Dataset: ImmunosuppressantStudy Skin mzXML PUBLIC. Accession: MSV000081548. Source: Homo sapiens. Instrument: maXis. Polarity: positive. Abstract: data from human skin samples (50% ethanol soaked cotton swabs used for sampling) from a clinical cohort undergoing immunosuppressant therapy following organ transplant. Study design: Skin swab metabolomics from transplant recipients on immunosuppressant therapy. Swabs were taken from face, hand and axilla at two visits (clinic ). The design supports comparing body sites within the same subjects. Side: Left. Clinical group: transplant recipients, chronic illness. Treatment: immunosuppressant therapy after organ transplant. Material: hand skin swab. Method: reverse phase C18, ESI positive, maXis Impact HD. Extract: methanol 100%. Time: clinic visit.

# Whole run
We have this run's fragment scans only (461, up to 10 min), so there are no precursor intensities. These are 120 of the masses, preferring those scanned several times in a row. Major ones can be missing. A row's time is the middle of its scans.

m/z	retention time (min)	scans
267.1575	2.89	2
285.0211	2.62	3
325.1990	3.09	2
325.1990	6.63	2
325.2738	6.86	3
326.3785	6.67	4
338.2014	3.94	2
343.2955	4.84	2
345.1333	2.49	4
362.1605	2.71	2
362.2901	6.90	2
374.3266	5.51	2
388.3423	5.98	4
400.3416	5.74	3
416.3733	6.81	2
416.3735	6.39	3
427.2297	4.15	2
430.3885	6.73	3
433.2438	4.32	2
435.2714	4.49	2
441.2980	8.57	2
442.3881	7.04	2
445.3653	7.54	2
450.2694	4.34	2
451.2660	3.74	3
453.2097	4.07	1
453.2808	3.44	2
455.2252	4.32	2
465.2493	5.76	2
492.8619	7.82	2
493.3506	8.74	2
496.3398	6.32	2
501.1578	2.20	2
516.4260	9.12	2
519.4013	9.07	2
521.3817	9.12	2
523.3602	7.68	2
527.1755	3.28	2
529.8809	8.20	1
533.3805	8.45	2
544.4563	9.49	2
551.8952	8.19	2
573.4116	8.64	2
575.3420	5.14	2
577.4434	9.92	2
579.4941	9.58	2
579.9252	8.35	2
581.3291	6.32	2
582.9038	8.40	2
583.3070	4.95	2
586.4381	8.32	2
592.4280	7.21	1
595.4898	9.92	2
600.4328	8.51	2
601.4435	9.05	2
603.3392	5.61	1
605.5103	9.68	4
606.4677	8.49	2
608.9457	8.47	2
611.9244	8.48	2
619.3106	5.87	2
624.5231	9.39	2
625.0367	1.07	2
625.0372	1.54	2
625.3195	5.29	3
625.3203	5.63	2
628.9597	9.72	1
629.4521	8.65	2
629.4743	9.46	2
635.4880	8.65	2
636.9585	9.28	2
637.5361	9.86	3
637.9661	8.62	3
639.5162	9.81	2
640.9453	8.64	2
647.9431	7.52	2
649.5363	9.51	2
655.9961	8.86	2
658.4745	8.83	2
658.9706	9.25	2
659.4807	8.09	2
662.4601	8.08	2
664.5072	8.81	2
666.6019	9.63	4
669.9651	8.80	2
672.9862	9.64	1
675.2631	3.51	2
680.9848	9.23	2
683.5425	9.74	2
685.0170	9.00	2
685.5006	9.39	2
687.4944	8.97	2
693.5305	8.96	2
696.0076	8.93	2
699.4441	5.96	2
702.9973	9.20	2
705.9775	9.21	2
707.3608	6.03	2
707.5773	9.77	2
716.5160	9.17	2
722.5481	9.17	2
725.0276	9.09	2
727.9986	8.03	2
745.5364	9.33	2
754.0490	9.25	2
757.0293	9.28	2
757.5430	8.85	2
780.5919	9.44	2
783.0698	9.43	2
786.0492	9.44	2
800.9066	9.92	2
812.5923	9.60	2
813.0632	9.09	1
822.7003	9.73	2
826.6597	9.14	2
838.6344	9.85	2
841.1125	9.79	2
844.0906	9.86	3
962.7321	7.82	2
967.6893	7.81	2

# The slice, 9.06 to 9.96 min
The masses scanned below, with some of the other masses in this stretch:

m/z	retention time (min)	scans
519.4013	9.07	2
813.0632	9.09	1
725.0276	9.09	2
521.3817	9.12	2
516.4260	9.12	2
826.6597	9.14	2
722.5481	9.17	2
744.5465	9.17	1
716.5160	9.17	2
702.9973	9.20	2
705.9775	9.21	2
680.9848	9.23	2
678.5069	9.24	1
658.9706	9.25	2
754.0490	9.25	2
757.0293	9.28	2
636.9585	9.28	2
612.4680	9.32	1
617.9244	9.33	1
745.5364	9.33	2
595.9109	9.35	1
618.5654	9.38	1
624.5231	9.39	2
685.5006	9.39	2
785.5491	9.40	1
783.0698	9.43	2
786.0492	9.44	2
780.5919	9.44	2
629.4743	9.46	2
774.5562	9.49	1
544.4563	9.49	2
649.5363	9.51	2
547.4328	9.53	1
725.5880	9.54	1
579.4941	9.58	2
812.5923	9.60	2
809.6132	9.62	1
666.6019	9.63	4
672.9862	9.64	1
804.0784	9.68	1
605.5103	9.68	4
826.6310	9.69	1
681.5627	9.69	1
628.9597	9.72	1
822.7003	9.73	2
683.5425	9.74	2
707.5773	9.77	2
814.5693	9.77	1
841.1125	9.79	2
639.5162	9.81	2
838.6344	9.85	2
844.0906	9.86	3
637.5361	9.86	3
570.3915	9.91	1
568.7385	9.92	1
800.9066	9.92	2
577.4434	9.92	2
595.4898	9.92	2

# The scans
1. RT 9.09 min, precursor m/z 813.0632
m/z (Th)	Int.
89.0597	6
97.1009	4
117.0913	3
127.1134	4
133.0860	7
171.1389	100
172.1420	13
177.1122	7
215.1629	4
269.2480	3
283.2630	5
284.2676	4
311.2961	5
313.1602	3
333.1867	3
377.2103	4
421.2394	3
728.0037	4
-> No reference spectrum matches. No confident formula. Small ions: 171.1389 C10H19O2+, 89.0597 C4H9O2+.

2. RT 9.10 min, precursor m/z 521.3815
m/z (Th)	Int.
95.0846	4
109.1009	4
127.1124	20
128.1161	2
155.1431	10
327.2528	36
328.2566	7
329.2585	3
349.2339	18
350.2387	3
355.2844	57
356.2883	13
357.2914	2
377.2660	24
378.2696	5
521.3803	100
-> Ion formula probably C29H54NaO6+.
Peaks:
  521.3803 C29H54NaO6+ precursor
  377.2660 C21H38NaO4+
  355.2844 C21H39O4+
  349.2339 C19H34NaO4+
  155.1431 C10H19O+
  127.1124 C8H15O+
  109.1009 C8H13+
  95.0846 C7H11+

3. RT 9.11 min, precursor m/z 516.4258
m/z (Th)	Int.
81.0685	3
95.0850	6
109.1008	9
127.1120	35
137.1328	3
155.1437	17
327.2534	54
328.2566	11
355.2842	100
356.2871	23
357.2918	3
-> C29H58NO6+; most likely C29H54O6 as [M+NH4]+. No structure assigned. Likely class: Glycerolipids.
Peaks:
  355.2842 C21H39O4+
  327.2534 C19H35O4+
  155.1437 C10H19O+
  127.1120 C8H15O+
  109.1008 C8H13+
  95.0850 C7H11+

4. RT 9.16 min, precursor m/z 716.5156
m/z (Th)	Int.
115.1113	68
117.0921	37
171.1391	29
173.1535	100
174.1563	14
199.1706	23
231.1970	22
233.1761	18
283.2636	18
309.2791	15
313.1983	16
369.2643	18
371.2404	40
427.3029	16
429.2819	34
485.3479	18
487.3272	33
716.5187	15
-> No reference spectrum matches. No confident formula. Small ions: 171.1391 C10H19O2+, 117.0921 C6H13O2+.

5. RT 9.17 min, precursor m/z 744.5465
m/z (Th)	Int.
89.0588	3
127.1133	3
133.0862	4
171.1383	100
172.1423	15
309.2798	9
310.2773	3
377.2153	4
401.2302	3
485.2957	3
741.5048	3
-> [M+NH4]+ of C37H74O13; a weak lead is CCCCCCCOCCOCCOCCOCCOCCOCCOCCOCCOCCOCCOCCOC(=O)CCCCCCC or something close to it.
Chance of each structure for C37H74O13 [M+NH4]+:
  CCCCCCCOCCOCCOCCOCCOCCOCCOCCOCCOCCOCCOCCOC(=O)CCCCCCC, p=0.28
  CCCCCCCOCCOCCOCCOCCOCCOCCOCCOCCOCCOCCOCCOC(=O)C(CC)CCCC, p=0.08
  something else, p=0.64
Peaks:
  309.2798 C20H37O2+
  171.1383 C10H19O2+
  133.0862 C6H13O3+

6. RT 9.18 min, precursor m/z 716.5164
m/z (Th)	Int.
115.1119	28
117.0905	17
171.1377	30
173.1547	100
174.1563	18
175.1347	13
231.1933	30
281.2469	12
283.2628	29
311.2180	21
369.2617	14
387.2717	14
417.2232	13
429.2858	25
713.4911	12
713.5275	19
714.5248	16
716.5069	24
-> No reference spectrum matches. No confident formula. Small ions: 173.1547 C10H21O2+.

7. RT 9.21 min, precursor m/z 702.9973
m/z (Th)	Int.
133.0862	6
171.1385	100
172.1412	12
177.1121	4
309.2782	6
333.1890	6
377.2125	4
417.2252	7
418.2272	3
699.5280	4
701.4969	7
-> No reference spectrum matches. No confident formula. Small ions: 171.1385 C10H19O2+, 133.0862 C6H13O3+.

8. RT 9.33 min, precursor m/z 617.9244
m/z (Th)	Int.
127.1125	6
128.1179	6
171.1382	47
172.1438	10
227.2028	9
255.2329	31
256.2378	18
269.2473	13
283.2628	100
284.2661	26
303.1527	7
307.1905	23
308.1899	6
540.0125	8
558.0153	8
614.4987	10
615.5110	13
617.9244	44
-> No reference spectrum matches. No confident formula. Small ions: 128.1179 C6H14N3+, 127.1125 C8H15O+.

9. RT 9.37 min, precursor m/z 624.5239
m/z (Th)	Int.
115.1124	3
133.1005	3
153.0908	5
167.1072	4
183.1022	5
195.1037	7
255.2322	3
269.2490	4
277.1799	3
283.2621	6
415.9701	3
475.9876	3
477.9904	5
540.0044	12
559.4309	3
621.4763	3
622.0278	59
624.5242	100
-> Ion formula probably C37H70NO6+. A better scan would help confirm this.

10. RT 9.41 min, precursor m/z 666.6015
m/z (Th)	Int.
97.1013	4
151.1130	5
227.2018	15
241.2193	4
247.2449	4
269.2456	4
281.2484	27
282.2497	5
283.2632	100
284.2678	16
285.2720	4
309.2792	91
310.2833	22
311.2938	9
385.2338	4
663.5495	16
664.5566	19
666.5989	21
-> C41H80NO5+; most likely C41H80NO5 as [M]+. No structure assigned.
Chance of each structure for C41H80NO5 [M]+:
  CCCCCCCCC=CCCCCCCCC(=O)OCC[N+](C)(CCO)CCOC(=O)CCCCCCCCCCCCCCC (in silico), p=0.20
  something else, p=0.80
Peaks:
  666.5989 C41H80NO5+ precursor
  311.2938 C20H39O2+
  309.2792 C20H37O2+
  283.2632 C18H35O2+
  281.2484 C18H33O2+
  227.2018 C14H27O2+

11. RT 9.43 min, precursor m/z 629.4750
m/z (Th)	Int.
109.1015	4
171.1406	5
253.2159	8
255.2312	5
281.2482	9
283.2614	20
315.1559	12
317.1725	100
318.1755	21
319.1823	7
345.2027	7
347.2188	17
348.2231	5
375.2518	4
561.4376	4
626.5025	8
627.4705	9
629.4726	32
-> [M+Na]+ of C37H66O6; a weak lead is CCCCCCCCCCCCCCC(O)C1CCC(C2CCC(C(O)CCCCCCCCC3=CC(C)OC3=O)O2)O1 or something close to it. Likely class: Fatty Acyls. This ion alone may not settle the call.
Peaks:
  629.4726 C37H66NaO6+ precursor
  347.2188 C19H32NaO4+
  345.2027 C19H30NaO4+
  317.1725 C17H26NaO4+
  315.1559 C17H24NaO4+
  281.2482 C18H33O2+
  255.2312 C16H31O2+
  253.2159 C16H29O2+
  109.1015 C8H13+

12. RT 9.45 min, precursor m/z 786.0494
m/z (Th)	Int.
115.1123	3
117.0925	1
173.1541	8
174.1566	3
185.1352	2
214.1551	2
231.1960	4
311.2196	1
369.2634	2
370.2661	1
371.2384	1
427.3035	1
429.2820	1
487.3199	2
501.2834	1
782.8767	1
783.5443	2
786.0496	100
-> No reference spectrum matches. No confident formula. Small ions: 173.1541 C10H21O2+, 115.1123 C7H15O+.

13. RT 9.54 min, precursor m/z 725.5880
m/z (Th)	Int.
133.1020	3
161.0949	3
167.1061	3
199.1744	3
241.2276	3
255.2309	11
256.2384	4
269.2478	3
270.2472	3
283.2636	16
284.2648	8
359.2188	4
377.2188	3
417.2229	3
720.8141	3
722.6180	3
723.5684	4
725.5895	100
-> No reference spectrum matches. No confident formula. Small ions: 133.1020 C10H13+.

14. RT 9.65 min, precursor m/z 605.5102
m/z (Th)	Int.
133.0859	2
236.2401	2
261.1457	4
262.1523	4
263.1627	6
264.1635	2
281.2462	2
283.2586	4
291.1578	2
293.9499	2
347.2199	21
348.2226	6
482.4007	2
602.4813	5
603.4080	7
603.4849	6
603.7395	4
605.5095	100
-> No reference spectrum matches. No confident formula.

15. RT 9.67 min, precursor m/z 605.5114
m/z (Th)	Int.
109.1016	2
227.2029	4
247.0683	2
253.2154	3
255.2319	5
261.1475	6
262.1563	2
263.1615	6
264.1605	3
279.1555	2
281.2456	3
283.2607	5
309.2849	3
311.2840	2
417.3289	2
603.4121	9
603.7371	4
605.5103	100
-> Ion formula probably C36H70NaO5+. This ion alone may not settle the call.

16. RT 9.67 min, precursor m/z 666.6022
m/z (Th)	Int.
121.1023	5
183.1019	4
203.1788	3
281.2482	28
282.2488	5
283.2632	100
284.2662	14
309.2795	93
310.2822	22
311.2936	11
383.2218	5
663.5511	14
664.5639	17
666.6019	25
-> C41H80NO5+; most likely C41H80NO5 as [M]+. No structure assigned.
Chance of each structure for C41H80NO5 [M]+:
  CCCCCCCCC=CCCCCCCCC(=O)OCC[N+](C)(CCO)CCOC(=O)CCCCCCCCCCCCCCC (in silico), p=0.20
  something else, p=0.80
Peaks:
  666.6019 C41H80NO5+ precursor
  311.2936 C20H39O2+
  309.2795 C20H37O2+
  283.2632 C18H35O2+
  281.2482 C18H33O2+
  183.1019 C10H15O3+

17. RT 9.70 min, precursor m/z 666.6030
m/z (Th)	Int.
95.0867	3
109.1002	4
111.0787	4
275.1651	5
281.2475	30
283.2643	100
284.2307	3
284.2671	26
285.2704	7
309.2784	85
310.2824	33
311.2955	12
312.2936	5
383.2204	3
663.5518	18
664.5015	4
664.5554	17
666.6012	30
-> C41H80NO5+; most likely C41H80NO5 as [M]+. No structure assigned.
Chance of each structure for C41H80NO5 [M]+:
  CCCCCCCCC=CCCCCCCCC(=O)OCC[N+](C)(CCO)CCOC(=O)CCCCCCCCCCCCCCC (in silico), p=0.20
  something else, p=0.80
Peaks:
  666.6012 C41H80NO5+ precursor
  311.2955 C20H39O2+
  309.2784 C20H37O2+
  283.2643 C18H35O2+
  281.2475 C18H33O2+
  275.1651 C17H23O3+
  109.1002 C8H13+

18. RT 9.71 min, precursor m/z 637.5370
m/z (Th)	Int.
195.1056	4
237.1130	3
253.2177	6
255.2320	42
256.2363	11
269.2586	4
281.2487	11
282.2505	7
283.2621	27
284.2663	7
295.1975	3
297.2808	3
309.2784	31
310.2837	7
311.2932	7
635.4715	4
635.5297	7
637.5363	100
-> Ion formula probably C39H73O6+. A better scan would help confirm this.
Peaks:
  637.5363 C39H73O6+ precursor
  311.2932 C20H39O2+
  309.2784 C20H37O2+
  297.2808 C19H37O2+
  283.2621 C18H35O2+
  281.2487 C18H33O2+
  255.2320 C16H31O2+
  253.2177 C16H29O2+
  237.1130 C13H17O4+

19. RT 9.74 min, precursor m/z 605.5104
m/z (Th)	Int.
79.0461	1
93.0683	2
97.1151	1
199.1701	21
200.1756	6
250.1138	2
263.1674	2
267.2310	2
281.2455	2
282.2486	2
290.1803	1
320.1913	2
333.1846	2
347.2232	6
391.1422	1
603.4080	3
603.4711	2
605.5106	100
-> Ion formula probably C36H70NaO5+. This ion alone may not settle the call.
Peaks:
  605.5106 C36H70NaO5+ precursor
  281.2455 C16H34NaO2+
  199.1701 C12H23O2+

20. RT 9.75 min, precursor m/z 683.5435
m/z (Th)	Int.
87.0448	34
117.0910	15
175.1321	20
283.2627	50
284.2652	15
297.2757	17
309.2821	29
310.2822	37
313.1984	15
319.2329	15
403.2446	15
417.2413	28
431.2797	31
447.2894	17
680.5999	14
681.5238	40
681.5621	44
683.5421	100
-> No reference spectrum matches. No confident formula. Small ions: 87.0448 C4H7O2+.

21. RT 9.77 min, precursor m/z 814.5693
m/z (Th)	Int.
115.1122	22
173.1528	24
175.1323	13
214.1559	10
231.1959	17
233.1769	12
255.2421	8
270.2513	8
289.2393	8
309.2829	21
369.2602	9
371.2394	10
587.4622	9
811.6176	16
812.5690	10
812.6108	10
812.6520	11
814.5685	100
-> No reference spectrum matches. No confident formula. Small ions: 115.1122 C7H15O+.

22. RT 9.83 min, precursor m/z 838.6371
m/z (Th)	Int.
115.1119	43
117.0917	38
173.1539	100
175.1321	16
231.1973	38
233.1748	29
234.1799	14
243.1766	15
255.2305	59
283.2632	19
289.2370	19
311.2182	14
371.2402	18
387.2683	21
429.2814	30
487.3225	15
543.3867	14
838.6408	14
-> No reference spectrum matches. No confident formula. Small ions: 117.0917 C6H13O2+.

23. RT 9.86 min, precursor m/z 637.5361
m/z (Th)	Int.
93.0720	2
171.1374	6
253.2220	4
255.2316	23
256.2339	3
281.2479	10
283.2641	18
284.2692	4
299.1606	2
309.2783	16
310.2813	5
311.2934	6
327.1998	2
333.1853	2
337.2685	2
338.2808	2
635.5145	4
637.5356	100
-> Ion formula probably C39H73O6+. A better scan would help confirm this.
Peaks:
  637.5356 C39H73O6+ precursor
  311.2934 C20H39O2+
  309.2783 C20H37O2+
  283.2641 C18H35O2+
  281.2479 C18H33O2+
  255.2316 C16H31O2+
  171.1374 C10H19O2+

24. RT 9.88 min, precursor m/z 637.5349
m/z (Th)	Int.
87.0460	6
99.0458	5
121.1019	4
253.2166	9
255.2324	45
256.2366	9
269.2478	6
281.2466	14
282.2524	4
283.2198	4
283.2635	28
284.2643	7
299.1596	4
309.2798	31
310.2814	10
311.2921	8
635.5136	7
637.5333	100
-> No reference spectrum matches. No confident formula. Small ions: 121.1019 C9H13+.

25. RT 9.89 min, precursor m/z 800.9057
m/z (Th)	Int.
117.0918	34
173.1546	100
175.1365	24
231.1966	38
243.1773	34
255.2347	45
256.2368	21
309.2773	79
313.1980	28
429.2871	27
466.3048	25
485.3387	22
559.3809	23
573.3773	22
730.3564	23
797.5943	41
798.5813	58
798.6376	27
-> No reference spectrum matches. No confident formula. Small ions: 173.1546 C10H21O2+, 117.0918 C6H13O2+.

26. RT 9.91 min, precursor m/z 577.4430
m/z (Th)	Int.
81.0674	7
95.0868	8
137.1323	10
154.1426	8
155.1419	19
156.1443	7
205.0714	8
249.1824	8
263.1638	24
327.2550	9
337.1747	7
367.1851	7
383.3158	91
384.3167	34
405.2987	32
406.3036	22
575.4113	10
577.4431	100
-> Ion formula probably C33H62NaO6+.
Peaks:
  577.4431 C33H62NaO6+ precursor
  405.2987 C23H42NaO4+
  327.2550 C19H35O4+
  263.1638 C16H23O3+
  249.1824 C14H26NaO2+
  205.0714 C8H13O6+
  137.1323 C10H17+

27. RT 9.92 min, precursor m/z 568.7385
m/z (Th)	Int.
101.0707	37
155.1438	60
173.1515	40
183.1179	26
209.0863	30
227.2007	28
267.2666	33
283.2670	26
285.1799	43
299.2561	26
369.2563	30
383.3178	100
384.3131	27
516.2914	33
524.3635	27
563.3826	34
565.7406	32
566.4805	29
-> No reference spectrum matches. No confident formula. Small ions: 155.1438 C10H19O+, 101.0707 C4H9N2O+.

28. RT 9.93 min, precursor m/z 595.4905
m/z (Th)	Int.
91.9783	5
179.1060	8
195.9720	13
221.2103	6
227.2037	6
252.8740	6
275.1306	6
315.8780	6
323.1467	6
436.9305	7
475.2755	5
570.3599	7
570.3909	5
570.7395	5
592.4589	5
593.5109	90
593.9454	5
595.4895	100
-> Ion formula probably C34H68NaO6+. This ion alone may not settle the call.

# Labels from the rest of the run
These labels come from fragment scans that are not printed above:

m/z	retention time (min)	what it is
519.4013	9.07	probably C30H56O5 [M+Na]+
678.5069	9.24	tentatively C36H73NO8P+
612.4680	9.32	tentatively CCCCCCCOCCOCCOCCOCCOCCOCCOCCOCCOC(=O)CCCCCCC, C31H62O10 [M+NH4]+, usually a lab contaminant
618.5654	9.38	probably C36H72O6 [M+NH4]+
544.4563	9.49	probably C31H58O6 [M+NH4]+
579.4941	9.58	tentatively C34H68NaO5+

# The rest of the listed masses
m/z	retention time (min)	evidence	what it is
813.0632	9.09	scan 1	unknown
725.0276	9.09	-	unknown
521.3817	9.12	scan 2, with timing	probably [M+Na]+ of the molecule that gives 516.4260 (C29H54O6)
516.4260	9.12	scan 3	probably C29H54O6 [M+NH4]+
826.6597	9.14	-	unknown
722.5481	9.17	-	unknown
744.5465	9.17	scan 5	tentatively CCCCCCCOCCOCCOCCOCCOCCOCCOCCOCCOCCOCCOCCOC(=O)CCCCCCC or an isomer, C37H74O13 [M+NH4]+, usually a lab contaminant
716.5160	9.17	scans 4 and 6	unknown
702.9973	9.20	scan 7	unknown
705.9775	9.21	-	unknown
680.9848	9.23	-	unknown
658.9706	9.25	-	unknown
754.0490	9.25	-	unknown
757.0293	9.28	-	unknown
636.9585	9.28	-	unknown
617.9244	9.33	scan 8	unknown
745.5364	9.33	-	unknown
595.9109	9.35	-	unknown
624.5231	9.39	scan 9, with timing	probably [M+NH4]+ of the molecule that gives 629.4743 (C37H66O6)
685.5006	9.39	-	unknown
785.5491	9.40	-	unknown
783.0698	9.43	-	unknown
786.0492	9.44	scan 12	unknown
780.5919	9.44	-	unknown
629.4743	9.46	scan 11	tentatively CCCCCCCCCCCCCCC(O)C1CCC(C2CCC(C(O)CCCCCCCCC3=CC(C)OC3=O)O2)O1 or an isomer, C37H66O6 [M+Na]+
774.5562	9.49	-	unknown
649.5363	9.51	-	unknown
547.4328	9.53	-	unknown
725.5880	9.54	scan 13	unknown
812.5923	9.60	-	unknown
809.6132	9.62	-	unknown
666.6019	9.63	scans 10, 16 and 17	probably C41H80NO5 [M]+
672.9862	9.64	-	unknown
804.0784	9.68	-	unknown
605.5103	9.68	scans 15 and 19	tentatively C36H70NaO5+
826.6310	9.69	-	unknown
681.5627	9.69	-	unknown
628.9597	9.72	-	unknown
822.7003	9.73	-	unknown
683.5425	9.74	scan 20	unknown
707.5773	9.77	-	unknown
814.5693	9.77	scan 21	unknown
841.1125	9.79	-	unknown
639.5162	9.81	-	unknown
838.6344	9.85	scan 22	unknown
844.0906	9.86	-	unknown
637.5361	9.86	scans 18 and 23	tentatively C39H73O6+
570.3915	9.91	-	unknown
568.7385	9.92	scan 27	unknown
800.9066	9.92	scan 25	unknown
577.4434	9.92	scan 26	tentatively C33H62NaO6+
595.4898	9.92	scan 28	tentatively C34H68NaO6+

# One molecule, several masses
- At 9.12 min, 2 masses probably come from one molecule, C29H54O6: 516.4260 [M+NH4]+ and 521.3817 [M+Na]+.
- At 9.46 min, 2 masses probably come from one molecule, tentatively CCCCCCCCCCCCCCC(O)C1CCC(C2CCC(C(O)CCCCCCCCC3=CC(C)OC3=O)O2)O1 or an isomer (C37H66O6): 629.4743 [M+Na]+ and 624.5231 [M+NH4]+.